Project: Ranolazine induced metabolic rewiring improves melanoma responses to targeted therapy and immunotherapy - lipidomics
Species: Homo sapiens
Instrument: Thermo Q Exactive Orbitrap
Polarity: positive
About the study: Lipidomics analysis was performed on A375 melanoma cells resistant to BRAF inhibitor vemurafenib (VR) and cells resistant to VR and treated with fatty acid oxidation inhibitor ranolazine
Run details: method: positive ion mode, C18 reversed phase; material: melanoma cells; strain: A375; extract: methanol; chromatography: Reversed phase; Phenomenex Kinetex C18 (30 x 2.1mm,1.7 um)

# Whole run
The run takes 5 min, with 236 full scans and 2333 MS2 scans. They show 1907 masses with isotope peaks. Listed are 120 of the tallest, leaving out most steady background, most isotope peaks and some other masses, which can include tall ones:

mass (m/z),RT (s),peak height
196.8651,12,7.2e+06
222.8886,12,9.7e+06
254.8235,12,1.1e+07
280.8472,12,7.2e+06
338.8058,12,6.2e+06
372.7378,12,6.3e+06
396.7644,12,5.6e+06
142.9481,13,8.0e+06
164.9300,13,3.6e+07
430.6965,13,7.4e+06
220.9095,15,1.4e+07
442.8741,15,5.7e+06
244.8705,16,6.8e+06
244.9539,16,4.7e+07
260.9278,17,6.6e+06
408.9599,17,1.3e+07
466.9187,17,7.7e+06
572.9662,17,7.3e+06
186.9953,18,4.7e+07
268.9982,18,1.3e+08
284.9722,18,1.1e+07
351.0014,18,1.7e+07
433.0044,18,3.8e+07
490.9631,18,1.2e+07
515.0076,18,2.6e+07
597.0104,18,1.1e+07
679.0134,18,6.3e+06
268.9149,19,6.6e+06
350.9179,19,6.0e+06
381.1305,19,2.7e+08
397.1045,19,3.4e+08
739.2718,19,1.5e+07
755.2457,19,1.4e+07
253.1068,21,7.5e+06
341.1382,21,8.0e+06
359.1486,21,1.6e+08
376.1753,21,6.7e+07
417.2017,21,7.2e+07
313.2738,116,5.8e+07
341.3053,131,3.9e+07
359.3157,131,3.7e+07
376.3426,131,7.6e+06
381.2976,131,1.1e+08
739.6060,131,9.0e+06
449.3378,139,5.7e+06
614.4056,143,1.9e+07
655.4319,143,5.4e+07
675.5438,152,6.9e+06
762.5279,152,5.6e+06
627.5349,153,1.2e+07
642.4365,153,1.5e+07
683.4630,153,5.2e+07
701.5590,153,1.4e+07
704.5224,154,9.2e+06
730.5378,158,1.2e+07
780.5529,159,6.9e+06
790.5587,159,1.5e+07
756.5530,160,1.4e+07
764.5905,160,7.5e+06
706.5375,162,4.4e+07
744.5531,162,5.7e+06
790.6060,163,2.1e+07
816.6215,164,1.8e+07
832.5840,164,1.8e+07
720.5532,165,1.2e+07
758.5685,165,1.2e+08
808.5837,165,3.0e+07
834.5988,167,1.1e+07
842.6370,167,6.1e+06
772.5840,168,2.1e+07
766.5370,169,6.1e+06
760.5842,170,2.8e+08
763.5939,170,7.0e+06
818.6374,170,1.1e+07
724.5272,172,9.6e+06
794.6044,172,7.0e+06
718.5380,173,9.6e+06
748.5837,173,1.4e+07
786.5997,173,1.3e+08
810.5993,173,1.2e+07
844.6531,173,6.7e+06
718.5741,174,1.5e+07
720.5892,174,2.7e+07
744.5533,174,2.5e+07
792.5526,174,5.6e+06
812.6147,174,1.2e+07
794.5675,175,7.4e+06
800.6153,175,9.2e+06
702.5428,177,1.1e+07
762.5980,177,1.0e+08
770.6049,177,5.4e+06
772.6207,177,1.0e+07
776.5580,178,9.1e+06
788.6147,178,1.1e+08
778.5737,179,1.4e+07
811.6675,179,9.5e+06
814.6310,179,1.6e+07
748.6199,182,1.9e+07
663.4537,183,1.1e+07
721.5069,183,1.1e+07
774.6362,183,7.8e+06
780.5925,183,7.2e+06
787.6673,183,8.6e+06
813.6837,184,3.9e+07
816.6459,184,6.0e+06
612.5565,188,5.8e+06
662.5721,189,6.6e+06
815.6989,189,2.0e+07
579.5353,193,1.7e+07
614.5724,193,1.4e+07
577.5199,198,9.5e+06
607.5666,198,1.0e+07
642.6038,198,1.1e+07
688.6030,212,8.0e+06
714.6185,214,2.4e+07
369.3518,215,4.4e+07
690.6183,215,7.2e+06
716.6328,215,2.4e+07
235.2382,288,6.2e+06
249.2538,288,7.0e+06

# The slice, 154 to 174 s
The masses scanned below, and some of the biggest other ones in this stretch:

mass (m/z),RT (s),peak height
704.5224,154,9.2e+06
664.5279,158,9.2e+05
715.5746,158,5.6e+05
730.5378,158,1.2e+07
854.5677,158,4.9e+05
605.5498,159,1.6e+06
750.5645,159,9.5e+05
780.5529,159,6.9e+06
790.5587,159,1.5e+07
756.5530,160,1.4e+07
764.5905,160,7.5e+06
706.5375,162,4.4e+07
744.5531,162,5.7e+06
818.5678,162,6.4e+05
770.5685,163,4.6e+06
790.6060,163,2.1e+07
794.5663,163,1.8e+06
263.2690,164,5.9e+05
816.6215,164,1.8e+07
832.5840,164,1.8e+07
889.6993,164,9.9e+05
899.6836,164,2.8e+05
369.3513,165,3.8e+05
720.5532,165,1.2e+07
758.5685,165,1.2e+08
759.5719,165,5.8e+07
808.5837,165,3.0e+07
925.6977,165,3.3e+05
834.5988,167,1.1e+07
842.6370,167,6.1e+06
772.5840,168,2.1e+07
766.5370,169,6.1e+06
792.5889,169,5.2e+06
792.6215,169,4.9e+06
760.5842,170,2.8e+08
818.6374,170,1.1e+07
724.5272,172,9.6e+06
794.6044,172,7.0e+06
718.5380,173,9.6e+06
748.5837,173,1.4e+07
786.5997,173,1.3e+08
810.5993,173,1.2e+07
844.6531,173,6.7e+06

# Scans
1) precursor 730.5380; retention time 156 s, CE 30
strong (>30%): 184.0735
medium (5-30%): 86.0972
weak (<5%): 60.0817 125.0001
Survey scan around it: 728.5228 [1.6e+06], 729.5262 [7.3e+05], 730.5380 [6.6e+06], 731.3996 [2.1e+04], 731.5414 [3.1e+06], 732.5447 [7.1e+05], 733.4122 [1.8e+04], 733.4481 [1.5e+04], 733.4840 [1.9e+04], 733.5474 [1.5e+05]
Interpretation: Composition C40H77NO8P+; not identified further. Estimated probability 1.00.
Fragment ions: 86.0972: C5H12N+; 184.0735: C5H15NO4P+

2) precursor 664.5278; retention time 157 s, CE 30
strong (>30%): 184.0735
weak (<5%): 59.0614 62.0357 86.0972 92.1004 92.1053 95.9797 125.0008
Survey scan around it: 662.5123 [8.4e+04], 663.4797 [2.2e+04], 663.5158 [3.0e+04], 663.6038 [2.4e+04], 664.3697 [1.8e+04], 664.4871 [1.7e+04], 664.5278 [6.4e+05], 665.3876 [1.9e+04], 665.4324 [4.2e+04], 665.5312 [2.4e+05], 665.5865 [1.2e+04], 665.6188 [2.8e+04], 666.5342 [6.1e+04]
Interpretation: Lipid: PC O-28:0 (C36H74NO7P, [M+H]+). Only the total of carbons and double bonds is known.
Fragment ions: 86.0972: C5H12N+; 184.0735: C5H15NO4P+

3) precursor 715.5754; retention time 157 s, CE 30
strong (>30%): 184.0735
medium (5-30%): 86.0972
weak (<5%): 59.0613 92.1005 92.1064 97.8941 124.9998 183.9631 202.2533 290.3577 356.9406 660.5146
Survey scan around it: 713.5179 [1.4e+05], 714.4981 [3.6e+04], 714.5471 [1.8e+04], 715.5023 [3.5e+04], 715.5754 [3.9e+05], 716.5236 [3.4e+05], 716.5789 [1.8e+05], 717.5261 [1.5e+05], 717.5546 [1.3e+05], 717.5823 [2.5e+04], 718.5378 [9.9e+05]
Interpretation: Lipid: SM 35:2;O2 (C40H79N2O6P, [M+H]+). Only the total of carbons and double bonds is known.
Fragment ions: 59.0613: C2H7N2+; 86.0972: C5H12N+; 184.0735: C5H15NO4P+

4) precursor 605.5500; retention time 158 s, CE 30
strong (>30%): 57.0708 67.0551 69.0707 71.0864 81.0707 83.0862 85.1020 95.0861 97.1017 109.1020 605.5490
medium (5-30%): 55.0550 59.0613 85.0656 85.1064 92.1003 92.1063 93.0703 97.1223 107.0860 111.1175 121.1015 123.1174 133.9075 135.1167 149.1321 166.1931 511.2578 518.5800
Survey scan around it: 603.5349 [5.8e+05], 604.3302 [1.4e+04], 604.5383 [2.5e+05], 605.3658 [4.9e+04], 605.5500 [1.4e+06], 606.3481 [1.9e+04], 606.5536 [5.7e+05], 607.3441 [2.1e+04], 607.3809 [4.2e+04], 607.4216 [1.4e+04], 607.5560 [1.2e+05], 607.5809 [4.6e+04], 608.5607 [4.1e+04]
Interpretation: Ranked ion formulas (unconfirmed): C39H73O4+, score 0.88. Top candidate: [M+H]+ of C39H72O4. Under C39H73O4+: assigned product ions: 135.1167 C10H15+, 123.1174 C9H15+, 121.1015 C9H13+, 111.1175 C8H15+, 109.1020 C8H13+, 107.0860 C8H11+, 97.1017 C7H13+, 95.0861 C7H11+, 93.0703 C7H9+, 85.1020 C6H13+, 85.0656 C5H9O+, 83.0862 C6H11+, 81.0707 C6H9+, 71.0864 C5H11+, 69.0707 C5H9+, 67.0551 C5H7+, 57.0708 C4H9+, 55.0550 C4H7+. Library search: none.

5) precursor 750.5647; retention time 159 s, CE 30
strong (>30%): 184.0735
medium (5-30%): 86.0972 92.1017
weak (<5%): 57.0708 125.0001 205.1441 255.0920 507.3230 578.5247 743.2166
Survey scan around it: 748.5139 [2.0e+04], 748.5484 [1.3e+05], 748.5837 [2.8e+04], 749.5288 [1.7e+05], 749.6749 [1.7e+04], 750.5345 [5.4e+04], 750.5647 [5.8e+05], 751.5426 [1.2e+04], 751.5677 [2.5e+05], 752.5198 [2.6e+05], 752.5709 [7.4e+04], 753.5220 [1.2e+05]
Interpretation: Composition C40H81NO9P+; not identified further. Estimated probability 1.00.
Fragment ions: 86.0972: C5H12N+; 184.0735: C5H15NO4P+

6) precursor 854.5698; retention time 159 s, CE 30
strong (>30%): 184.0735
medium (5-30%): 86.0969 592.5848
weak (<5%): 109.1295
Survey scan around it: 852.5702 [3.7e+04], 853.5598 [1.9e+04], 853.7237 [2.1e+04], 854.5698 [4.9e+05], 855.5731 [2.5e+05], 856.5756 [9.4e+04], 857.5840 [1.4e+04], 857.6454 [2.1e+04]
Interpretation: Probably PC 42:9;O, C50H82NO9P, as [M+H-H2O]+. Estimated probability 0.81.
Fragment ions: 86.0969: C5H12N+; 184.0735: C5H15NO4P+; 592.5848: C42H74N+

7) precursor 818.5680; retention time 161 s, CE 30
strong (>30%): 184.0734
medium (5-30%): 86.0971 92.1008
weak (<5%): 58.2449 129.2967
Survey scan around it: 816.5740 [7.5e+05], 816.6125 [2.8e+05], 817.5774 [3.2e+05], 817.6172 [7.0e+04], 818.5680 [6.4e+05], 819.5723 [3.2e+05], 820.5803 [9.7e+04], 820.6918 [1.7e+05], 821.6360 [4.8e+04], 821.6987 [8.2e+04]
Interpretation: C47H81NO8P+; most likely C47H82NO9P as [M+H-H2O]+. No structure assigned. Estimated probability 0.72.
Fragment ions: 86.0971: C5H12N+; 184.0734: C5H15NO4P+

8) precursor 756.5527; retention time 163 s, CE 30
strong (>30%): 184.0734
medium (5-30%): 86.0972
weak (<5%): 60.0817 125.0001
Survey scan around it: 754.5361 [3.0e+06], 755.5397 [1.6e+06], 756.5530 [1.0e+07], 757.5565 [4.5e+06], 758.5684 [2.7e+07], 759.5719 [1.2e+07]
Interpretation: C42H79NO8P+; most likely C42H78NO8P as [M+H]+. No structure assigned. Estimated probability 0.93. Class: Glycerophospholipids.
Fragment ions: 86.0972: C5H12N+; 184.0734: C5H15NO4P+

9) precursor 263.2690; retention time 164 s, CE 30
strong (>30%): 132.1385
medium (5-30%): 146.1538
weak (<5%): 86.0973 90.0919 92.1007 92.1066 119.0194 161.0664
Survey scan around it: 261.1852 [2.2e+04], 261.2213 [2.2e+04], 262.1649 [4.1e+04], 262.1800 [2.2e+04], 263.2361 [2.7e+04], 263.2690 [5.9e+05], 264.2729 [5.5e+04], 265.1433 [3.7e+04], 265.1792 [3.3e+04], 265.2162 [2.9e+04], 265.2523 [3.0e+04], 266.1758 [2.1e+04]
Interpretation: Tentative composition C14H35N2O2+. A better scan would help confirm this. Estimated probability 0.82.
Fragment ions: 132.1385: C7H18NO+ (loss of C7H17NO); 146.1538: C8H20NO+ (loss of C6H15NO)

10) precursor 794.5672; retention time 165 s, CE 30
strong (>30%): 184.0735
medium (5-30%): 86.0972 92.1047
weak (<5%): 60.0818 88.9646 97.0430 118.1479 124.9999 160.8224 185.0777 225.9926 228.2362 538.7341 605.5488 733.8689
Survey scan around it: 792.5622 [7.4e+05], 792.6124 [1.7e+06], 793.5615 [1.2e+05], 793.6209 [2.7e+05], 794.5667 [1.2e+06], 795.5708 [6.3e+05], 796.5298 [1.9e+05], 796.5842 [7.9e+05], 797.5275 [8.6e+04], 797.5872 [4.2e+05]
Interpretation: Composition C45H81NO8P+; not identified further. A better scan would help confirm this. Estimated probability 0.92.
Fragment ions: 86.0972: C5H12N+; 124.9999: C2H6O4P+; 184.0735: C5H15NO4P+

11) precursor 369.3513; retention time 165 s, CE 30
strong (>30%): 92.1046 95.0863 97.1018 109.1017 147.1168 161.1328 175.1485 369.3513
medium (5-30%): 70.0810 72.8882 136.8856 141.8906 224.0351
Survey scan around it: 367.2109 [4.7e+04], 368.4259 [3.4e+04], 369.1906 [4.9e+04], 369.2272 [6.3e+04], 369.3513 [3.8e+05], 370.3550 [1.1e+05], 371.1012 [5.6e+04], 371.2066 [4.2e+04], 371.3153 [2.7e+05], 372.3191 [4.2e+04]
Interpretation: By mass alone: 161.1328 C12H17+, 109.1017 C8H13+, 97.1018 C7H13+, 95.0863 C7H11+. No formula scored well. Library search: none.

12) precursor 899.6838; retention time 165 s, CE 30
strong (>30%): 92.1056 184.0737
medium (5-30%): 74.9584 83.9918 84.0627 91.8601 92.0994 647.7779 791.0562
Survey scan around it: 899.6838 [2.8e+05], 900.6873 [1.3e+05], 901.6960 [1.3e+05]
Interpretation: Tentative composition C48H97N2NaO9P+. Another ion of the same compound would help confirm this. Some main peaks are unassigned, so the spectrum may be mixed.

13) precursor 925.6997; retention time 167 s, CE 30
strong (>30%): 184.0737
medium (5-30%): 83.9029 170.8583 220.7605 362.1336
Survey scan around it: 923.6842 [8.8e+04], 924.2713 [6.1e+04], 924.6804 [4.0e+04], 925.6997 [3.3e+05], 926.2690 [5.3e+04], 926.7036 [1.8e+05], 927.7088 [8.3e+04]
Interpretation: C52H98N2O9P+; most likely C52H94NO9P as [M+NH4]+. No structure assigned. Estimated probability 0.81.
Fragment ions: 184.0737: C5H15NO4P+
Candidates for C52H94NO9P [M+NH4]+, with the chance of each: CCCCCCCCCCCCCCCC(=O)OCC(COP(=O)([O-])OCC[N+](C)(C)C)OC(=O)OC1CCC2(C)C(=CCC3C2CCC2(C)C(C(C)CCCC(C)C)CCC32)C1 7%; not listed 93%

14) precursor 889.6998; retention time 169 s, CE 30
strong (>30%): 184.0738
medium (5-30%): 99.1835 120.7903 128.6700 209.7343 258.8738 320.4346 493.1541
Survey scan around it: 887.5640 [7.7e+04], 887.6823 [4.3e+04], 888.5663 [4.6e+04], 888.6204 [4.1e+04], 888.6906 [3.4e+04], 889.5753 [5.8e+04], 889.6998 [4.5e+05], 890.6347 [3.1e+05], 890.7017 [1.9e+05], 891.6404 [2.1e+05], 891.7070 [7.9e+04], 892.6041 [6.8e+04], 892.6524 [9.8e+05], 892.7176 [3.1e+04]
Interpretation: Probably PS O-43:2, C49H94NO9P, as [M+NH4]+. Estimated probability 0.75.
Fragment ions: 184.0738: C5H15NO4P+

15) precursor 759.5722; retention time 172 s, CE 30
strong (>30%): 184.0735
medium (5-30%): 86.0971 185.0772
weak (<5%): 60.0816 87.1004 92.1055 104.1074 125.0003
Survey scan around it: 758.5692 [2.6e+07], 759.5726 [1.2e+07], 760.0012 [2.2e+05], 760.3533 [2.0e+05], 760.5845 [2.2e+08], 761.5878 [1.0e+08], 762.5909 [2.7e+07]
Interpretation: Lipid PC 34:2 (C42H80NO8P, [M+H]+); chains and positions are not fixed. What was isolated is the M+1 isotope of that ion. Estimated probability 0.91.

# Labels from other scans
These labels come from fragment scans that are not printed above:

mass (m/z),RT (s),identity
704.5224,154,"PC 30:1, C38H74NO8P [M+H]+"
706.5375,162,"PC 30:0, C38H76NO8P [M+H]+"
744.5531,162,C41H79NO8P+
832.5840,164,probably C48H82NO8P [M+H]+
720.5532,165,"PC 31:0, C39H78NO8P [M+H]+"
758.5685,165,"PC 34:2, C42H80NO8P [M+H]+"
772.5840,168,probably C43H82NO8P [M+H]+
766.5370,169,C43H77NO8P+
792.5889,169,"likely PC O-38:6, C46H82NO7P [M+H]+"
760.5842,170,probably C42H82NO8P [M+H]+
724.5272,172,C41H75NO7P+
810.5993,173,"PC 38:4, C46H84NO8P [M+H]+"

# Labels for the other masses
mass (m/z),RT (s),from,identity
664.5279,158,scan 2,"PC O-28:0, C36H74NO7P [M+H]+"
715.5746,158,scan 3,"SM 35:2;O2, C40H79N2O6P [M+H]+"
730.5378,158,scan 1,C40H77NO8P+
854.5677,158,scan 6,"likely PC 42:9;O, C50H82NO9P [M+H-H2O]+"
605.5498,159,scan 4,unknown
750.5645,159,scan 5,C40H81NO9P+
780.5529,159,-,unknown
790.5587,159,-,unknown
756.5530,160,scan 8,probably C42H78NO8P [M+H]+
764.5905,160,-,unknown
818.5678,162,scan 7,probably C47H82NO9P [M+H-H2O]+
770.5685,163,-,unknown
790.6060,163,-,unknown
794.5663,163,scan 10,probably C45H81NO8P+
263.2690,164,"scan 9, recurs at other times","tentatively C14H35N2O2+ (perhaps background, or a peak's tail)"
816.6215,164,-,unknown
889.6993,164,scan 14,"likely PS O-43:2, C49H94NO9P [M+NH4]+"
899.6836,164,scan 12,tentatively C48H97N2NaO9P+ (the spectrum may be mixed)
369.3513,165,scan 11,unknown
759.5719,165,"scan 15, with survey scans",probably an isotope peak of 758.5685
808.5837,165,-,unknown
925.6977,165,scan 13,probably C52H94NO9P [M+NH4]+
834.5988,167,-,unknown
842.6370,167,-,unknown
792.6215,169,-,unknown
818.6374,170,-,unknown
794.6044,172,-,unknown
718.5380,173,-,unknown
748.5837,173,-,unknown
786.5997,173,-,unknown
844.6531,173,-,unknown